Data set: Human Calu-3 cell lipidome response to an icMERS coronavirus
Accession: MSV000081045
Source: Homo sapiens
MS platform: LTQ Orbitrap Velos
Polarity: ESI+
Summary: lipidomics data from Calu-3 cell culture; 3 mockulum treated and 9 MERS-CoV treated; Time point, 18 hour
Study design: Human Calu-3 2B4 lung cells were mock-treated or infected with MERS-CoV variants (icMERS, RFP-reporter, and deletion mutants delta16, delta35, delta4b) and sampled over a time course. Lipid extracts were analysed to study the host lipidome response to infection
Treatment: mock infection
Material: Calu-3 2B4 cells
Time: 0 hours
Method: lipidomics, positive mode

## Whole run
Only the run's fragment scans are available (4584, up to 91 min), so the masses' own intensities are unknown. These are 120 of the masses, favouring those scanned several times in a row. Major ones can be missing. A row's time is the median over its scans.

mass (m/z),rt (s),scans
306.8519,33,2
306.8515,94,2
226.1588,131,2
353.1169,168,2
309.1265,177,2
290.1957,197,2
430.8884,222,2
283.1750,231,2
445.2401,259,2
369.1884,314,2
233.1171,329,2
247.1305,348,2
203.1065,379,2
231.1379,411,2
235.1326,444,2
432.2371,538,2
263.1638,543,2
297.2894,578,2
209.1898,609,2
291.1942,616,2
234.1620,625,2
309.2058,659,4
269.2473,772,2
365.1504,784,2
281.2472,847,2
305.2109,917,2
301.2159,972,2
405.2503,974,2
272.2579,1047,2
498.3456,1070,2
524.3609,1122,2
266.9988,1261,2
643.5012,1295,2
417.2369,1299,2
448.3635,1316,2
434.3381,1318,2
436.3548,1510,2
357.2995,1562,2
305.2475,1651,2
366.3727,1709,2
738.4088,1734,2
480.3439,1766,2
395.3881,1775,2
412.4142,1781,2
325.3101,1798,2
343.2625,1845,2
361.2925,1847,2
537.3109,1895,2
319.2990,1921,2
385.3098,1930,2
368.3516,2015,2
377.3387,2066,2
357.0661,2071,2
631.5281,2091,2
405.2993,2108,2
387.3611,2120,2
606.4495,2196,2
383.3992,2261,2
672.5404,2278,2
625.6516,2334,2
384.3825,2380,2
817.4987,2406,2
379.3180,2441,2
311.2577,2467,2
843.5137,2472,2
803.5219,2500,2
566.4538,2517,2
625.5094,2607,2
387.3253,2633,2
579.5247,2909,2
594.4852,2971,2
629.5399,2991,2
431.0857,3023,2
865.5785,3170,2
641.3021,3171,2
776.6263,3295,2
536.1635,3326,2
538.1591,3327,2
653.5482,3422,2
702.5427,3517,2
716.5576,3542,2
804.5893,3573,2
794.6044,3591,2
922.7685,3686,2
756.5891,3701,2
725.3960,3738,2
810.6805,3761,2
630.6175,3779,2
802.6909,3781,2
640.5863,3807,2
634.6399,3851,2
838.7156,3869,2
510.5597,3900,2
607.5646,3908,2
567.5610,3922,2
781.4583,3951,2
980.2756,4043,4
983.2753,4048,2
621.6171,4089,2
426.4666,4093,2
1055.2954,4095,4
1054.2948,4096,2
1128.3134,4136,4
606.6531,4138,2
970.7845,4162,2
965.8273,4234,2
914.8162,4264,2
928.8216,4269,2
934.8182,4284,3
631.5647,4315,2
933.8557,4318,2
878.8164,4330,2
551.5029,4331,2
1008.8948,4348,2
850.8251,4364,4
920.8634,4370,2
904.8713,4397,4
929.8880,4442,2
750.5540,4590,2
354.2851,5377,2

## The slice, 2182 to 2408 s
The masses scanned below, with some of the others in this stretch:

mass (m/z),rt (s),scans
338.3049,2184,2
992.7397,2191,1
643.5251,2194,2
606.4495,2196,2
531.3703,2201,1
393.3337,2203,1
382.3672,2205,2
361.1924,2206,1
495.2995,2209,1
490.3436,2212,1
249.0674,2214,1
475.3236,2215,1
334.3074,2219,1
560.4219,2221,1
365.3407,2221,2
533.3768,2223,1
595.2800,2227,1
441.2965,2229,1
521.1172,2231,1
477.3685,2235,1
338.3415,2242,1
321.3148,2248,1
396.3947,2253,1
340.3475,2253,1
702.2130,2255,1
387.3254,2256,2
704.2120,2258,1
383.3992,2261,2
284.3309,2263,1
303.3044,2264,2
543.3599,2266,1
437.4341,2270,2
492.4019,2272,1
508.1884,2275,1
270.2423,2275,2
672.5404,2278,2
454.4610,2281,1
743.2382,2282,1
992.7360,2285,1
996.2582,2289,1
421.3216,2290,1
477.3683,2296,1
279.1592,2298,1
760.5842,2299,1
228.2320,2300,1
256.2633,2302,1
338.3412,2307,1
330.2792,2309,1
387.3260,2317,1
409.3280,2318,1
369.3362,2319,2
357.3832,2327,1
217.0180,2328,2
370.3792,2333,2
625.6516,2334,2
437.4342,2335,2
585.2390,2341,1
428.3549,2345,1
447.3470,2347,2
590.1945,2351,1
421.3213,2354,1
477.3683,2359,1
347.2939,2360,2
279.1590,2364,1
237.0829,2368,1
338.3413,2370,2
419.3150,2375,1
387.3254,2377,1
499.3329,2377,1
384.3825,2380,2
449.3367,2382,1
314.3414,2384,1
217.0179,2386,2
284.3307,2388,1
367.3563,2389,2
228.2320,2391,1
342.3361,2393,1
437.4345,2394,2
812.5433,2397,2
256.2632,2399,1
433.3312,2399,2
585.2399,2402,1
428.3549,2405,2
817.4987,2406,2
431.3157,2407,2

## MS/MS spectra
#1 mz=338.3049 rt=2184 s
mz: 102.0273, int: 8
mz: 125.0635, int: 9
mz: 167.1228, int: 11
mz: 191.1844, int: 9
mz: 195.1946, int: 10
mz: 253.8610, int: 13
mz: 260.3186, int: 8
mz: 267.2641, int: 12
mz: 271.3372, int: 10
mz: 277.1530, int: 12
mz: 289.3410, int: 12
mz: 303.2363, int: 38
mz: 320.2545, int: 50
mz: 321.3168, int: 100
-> Tentative composition C21H40NO2+. Some main peaks are unassigned, so the spectrum may be mixed.

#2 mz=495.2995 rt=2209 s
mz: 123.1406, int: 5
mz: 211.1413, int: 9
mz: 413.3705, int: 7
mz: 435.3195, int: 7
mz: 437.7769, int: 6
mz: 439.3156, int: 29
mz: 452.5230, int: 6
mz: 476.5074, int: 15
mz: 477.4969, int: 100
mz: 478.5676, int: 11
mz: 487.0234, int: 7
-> Tentative composition C29H45NaO3P+. This ion alone may not settle the call.

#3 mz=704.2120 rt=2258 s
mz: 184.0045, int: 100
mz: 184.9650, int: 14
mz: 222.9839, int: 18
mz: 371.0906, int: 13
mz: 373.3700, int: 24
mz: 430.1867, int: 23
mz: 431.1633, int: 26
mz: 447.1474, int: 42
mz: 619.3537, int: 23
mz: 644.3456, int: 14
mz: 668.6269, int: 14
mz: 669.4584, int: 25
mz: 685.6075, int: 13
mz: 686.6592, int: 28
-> No confident formula. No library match.

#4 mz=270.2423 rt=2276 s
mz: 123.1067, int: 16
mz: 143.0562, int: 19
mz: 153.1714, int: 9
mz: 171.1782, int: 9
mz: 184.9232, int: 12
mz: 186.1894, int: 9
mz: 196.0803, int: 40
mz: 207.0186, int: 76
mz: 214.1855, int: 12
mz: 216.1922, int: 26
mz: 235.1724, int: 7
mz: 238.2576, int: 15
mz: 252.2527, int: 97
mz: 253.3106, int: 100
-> Tentative composition C16H32NO2+. Some main peaks are unassigned, so the spectrum may be mixed.

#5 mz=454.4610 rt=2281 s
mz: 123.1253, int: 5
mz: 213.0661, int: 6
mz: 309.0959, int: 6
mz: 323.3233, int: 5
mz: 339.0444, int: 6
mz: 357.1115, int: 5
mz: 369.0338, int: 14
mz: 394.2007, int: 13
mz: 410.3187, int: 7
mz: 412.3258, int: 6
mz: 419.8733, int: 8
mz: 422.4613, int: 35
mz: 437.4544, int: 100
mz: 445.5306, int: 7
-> Tentative composition C29H60NO2+. A better scan would help confirm this. Some main peaks are unassigned, so the spectrum may be mixed.

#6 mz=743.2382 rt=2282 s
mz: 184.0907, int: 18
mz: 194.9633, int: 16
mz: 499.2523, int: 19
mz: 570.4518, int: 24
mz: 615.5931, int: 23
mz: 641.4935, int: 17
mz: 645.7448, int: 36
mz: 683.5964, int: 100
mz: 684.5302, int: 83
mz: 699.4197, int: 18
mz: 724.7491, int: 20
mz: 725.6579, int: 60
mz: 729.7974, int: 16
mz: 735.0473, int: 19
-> Tentative composition C33H43O19+. Some main peaks are unassigned, so the spectrum may be mixed.

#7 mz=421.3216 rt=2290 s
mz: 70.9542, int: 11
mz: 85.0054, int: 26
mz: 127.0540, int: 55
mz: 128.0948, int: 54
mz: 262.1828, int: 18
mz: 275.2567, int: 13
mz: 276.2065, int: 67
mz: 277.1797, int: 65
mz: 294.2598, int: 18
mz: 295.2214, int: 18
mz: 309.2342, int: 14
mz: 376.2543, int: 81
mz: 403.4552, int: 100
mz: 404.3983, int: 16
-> Small ions: 127.0540 C10H7+. No confident formula. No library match.

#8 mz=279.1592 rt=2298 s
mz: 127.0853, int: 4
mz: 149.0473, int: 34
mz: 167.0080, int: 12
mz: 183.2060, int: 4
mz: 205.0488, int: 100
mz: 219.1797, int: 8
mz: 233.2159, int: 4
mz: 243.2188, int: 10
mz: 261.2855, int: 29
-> Ion formula C16H23O4+; adduct and structure open. A better scan would help confirm this. Some main peaks are unassigned, so the spectrum may be mixed.

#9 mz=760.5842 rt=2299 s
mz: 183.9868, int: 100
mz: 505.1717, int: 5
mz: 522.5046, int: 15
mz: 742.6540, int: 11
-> Ion formula C42H83NO8P+; adduct and structure open.

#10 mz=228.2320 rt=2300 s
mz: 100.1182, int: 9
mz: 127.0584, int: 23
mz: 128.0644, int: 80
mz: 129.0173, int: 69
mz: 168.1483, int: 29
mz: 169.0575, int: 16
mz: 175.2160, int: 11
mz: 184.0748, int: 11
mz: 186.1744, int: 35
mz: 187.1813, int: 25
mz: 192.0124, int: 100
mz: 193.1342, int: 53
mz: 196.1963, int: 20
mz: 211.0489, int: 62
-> Tentative composition C14H30NO+. A better scan would help confirm this. Some main peaks are unassigned, so the spectrum may be mixed.

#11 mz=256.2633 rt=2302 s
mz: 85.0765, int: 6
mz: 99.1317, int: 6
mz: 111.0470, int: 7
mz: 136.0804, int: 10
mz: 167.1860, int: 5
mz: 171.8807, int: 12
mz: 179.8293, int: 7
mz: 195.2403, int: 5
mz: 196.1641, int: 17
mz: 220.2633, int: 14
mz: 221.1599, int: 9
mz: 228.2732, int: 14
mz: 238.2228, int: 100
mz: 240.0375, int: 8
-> Tentative composition C16H34NO+. Some main peaks are unassigned, so the spectrum may be mixed.

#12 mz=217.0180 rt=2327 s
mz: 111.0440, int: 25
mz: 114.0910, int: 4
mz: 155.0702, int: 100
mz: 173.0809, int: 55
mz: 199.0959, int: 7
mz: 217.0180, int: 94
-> Small ions: 111.0440 C6H7O2+. No confident formula. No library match.

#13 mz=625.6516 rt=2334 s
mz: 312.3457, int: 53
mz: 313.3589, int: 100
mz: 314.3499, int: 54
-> Tentative composition C40H83N2O2+. What was isolated is the M+2 isotope of that ion.

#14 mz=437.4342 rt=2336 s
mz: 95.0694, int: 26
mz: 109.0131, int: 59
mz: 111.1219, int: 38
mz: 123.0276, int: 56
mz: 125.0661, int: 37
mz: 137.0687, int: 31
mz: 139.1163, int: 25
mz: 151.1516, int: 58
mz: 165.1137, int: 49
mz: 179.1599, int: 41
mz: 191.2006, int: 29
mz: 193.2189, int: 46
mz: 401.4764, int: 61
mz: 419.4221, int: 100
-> Tentative composition C29H57O2+. A better scan would help confirm this. Some main peaks are unassigned, so the spectrum may be mixed.

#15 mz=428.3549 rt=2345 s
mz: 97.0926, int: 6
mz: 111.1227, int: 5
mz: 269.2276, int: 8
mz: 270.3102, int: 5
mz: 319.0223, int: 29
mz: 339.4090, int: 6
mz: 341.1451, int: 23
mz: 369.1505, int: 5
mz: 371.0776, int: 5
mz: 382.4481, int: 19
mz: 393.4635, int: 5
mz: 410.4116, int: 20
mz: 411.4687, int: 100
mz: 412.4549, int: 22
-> Ion formula C25H50NO2S+; adduct and structure open. A better scan would help confirm this. Some main peaks are unassigned, so the spectrum may be mixed.

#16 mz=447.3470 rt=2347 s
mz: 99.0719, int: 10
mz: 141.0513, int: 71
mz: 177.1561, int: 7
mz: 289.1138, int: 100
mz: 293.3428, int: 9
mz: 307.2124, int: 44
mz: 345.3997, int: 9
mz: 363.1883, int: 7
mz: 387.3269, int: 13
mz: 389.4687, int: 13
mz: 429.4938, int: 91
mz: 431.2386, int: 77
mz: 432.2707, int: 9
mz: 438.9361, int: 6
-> Tentative composition C28H47O4+. A better scan would help confirm this. Some main peaks are unassigned, so the spectrum may be mixed.

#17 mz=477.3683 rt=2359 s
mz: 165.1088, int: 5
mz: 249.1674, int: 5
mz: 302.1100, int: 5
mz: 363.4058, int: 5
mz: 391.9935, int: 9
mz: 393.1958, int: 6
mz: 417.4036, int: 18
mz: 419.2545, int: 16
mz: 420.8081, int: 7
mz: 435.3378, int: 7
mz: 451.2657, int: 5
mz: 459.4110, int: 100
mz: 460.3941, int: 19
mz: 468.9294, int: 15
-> Tentative composition C28H49N2O4+. A better scan would help confirm this. Some main peaks are unassigned, so the spectrum may be mixed.

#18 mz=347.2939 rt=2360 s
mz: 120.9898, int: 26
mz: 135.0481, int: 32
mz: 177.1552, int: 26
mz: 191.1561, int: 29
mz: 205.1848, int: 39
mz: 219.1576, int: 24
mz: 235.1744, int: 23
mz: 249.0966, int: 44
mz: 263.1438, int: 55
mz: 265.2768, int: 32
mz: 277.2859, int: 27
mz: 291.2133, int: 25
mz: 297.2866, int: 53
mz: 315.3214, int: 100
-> Ion formula C23H39O2+; adduct and structure open. A better scan would help confirm this. Some main peaks are unassigned, so the spectrum may be mixed.

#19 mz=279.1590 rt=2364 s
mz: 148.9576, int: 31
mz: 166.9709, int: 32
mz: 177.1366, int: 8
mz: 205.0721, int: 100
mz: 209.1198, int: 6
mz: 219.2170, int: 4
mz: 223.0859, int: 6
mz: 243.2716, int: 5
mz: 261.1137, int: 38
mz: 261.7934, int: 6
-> Ion formula C16H23O4+; adduct and structure open. A better scan would help confirm this. Some main peaks are unassigned, so the spectrum may be mixed.

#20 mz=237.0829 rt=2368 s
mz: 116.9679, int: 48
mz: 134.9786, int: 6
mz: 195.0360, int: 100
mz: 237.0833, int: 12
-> Likely inorganic or metal-containing ion. Confidence 0.93.

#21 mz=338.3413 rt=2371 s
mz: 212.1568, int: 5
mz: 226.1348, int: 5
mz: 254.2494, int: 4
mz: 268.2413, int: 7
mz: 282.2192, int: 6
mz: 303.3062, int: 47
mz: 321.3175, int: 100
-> Ion formula C22H44NO+; adduct and structure open. A better scan would help confirm this.

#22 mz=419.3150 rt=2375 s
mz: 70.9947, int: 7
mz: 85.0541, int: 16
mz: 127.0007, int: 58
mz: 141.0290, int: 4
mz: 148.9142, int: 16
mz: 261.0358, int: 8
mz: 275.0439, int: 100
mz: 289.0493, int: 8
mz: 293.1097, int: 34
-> Tentative composition C26H43O4+. A better scan would help confirm this. Some main peaks are unassigned, so the spectrum may be mixed.

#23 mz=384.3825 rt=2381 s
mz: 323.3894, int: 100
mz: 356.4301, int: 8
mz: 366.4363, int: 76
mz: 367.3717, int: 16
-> Tentative composition C24H50NO2+. A better scan would help confirm this. Some main peaks are unassigned, so the spectrum may be mixed.

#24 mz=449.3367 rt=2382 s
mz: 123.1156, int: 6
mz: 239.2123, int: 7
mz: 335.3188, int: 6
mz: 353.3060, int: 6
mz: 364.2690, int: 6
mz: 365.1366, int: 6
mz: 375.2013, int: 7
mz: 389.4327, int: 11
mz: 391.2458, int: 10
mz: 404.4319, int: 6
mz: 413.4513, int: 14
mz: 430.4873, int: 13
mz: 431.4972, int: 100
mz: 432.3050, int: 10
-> Tentative composition C26H45N2O4+. Some main peaks are unassigned, so the spectrum may be mixed.

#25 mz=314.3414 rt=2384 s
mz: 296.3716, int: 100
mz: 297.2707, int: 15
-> Tentative composition C20H44NO+. Some main peaks are unassigned, so the spectrum may be mixed.

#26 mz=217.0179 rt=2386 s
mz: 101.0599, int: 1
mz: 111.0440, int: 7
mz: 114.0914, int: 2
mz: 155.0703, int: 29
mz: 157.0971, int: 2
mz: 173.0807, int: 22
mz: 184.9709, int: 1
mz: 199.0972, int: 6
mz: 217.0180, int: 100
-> Small ions: 111.0440 C6H7O2+. No confident formula. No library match.

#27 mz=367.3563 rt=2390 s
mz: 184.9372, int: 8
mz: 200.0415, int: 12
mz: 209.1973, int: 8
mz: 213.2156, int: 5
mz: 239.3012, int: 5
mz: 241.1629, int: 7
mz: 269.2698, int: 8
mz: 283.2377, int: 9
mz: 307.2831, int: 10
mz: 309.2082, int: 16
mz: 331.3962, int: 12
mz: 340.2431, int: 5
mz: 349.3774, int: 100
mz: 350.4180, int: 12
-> Tentative composition C24H47O2+. Some main peaks are unassigned, so the spectrum may be mixed.

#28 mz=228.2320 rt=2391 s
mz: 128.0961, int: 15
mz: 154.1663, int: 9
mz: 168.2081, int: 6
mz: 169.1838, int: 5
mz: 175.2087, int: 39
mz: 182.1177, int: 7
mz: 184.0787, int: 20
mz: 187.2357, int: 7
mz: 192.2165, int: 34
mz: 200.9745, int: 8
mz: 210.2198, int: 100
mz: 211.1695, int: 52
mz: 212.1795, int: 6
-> Tentative composition C14H30NO+. A better scan would help confirm this. Some main peaks are unassigned, so the spectrum may be mixed.

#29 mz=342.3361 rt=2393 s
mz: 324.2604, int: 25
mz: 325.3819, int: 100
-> Tentative composition C21H44NO2+. Some main peaks are unassigned, so the spectrum may be mixed.

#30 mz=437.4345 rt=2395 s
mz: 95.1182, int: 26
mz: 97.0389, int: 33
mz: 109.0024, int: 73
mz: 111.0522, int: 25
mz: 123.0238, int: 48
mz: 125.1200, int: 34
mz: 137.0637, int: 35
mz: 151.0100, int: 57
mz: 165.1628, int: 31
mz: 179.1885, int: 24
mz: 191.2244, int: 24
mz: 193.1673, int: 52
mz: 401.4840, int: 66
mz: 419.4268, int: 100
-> Tentative composition C29H57O2+. Some main peaks are unassigned, so the spectrum may be mixed.

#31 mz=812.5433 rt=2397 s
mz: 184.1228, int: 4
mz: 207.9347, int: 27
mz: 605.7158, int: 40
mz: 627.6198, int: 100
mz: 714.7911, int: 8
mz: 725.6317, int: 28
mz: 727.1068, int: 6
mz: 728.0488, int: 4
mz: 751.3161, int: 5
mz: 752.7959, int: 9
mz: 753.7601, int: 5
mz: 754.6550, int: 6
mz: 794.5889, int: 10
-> Tentative composition C44H79NO10P+. A better scan would help confirm this. Some main peaks are unassigned, so the spectrum may be mixed.

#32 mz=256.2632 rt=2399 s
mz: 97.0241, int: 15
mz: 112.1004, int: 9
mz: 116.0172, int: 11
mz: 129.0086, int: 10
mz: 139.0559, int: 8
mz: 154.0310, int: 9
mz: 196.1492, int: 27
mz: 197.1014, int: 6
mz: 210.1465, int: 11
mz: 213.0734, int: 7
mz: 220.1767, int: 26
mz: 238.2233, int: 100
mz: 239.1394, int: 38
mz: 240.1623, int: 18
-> Tentative composition C16H34NO+. Some main peaks are unassigned, so the spectrum may be mixed.

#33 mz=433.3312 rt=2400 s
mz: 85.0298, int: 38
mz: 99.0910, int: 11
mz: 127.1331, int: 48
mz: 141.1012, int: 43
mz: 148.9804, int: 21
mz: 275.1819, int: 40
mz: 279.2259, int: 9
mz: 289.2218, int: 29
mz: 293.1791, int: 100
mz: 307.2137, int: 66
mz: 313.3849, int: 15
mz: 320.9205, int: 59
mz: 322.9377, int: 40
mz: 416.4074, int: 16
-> Tentative composition C27H45O4+. A better scan would help confirm this. Some main peaks are unassigned, so the spectrum may be mixed.

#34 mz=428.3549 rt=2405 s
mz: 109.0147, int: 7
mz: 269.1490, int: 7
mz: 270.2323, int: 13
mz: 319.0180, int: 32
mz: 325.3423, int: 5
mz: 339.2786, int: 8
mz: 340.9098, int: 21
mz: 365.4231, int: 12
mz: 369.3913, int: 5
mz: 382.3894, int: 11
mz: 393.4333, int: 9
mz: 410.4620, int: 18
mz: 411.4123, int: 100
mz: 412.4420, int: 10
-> Ion formula C25H50NO2S+; adduct and structure open. A better scan would help confirm this. Some main peaks are unassigned, so the spectrum may be mixed.

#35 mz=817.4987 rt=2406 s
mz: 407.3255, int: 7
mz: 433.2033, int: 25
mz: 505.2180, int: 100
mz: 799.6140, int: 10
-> Tentative composition C44H75NaO10P+.

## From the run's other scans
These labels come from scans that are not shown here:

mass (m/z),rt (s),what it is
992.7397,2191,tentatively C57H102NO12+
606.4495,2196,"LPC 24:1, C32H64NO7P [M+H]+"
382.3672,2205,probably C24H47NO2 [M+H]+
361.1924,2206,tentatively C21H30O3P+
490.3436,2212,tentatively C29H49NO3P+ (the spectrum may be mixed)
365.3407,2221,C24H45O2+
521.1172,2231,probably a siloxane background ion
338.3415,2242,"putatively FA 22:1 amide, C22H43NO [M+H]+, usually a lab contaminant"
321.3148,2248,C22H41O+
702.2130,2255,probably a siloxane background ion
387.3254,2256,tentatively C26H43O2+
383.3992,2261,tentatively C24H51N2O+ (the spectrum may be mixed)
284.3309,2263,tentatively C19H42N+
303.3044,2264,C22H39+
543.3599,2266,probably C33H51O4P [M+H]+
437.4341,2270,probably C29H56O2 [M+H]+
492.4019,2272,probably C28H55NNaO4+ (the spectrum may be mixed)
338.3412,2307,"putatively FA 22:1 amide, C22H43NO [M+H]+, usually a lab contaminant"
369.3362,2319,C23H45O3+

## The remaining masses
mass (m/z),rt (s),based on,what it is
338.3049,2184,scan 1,tentatively C21H40NO2+ (the spectrum may be mixed)
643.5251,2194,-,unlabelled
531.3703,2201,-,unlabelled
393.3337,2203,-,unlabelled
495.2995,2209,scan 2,tentatively C29H45NaO3P+
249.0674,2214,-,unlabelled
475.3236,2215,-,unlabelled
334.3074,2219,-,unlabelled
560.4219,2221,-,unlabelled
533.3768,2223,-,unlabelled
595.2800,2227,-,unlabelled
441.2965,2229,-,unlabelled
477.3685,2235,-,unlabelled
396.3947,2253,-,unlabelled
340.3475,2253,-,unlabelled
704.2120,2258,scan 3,unlabelled
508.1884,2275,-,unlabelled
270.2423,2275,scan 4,tentatively C16H32NO2+ (the spectrum may be mixed)
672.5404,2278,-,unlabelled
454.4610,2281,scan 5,tentatively C29H60NO2+ (the spectrum may be mixed)
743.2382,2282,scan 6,tentatively C33H43O19+ (the spectrum may be mixed)
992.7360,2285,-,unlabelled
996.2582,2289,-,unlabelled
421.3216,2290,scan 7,unlabelled
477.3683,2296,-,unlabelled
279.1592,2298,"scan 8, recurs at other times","probably C16H23O4+ (the spectrum may be mixed) (perhaps background, or a peak's tail)"
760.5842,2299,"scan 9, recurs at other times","probably C42H83NO8P+ (perhaps background, or a peak's tail)"
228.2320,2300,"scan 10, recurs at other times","tentatively C14H30NO+ (the spectrum may be mixed) (perhaps background, or a peak's tail)"
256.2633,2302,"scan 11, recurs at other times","tentatively C16H34NO+ (the spectrum may be mixed) (perhaps background, or a peak's tail)"
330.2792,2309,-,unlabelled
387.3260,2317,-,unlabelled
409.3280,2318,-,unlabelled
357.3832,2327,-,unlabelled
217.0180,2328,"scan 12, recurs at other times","unlabelled (perhaps background, or a peak's tail)"
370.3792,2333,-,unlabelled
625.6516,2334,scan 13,perhaps an isotope peak of C40H83N2O2+
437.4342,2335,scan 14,tentatively C29H57O2+ (the spectrum may be mixed)
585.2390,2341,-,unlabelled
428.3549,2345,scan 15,probably C25H50NO2S+ (the spectrum may be mixed)
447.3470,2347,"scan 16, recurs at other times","tentatively C28H47O4+ (the spectrum may be mixed) (perhaps background, or a peak's tail)"
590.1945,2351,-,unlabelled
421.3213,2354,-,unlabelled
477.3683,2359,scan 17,tentatively C28H49N2O4+ (the spectrum may be mixed)
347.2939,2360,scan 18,probably C23H39O2+ (the spectrum may be mixed)
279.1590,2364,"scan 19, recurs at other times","probably C16H23O4+ (the spectrum may be mixed) (perhaps background, or a peak's tail)"
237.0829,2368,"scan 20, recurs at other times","probably an inorganic or metal-containing ion (perhaps background, or a peak's tail)"
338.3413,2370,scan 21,probably C22H44NO+
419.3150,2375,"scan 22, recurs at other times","tentatively C26H43O4+ (the spectrum may be mixed) (perhaps background, or a peak's tail)"
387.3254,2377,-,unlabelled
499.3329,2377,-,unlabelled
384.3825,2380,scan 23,tentatively C24H50NO2+ (the spectrum may be mixed)
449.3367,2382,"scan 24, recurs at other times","tentatively C26H45N2O4+ (the spectrum may be mixed) (perhaps background, or a peak's tail)"
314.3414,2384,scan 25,tentatively C20H44NO+ (the spectrum may be mixed)
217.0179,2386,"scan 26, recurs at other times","unlabelled (perhaps background, or a peak's tail)"
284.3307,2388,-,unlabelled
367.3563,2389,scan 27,tentatively C24H47O2+ (the spectrum may be mixed)
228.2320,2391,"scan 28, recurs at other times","tentatively C14H30NO+ (the spectrum may be mixed) (perhaps background, or a peak's tail)"
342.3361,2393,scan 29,tentatively C21H44NO2+ (the spectrum may be mixed)
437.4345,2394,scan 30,tentatively C29H57O2+ (the spectrum may be mixed)
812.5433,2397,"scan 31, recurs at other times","tentatively C44H79NO10P+ (the spectrum may be mixed) (perhaps background, or a peak's tail)"
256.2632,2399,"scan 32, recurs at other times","tentatively C16H34NO+ (the spectrum may be mixed) (perhaps background, or a peak's tail)"
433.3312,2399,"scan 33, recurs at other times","tentatively C27H45O4+ (the spectrum may be mixed) (perhaps background, or a peak's tail)"
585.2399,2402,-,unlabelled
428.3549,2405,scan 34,probably C25H50NO2S+ (the spectrum may be mixed)
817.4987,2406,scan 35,tentatively C44H75NaO10P+
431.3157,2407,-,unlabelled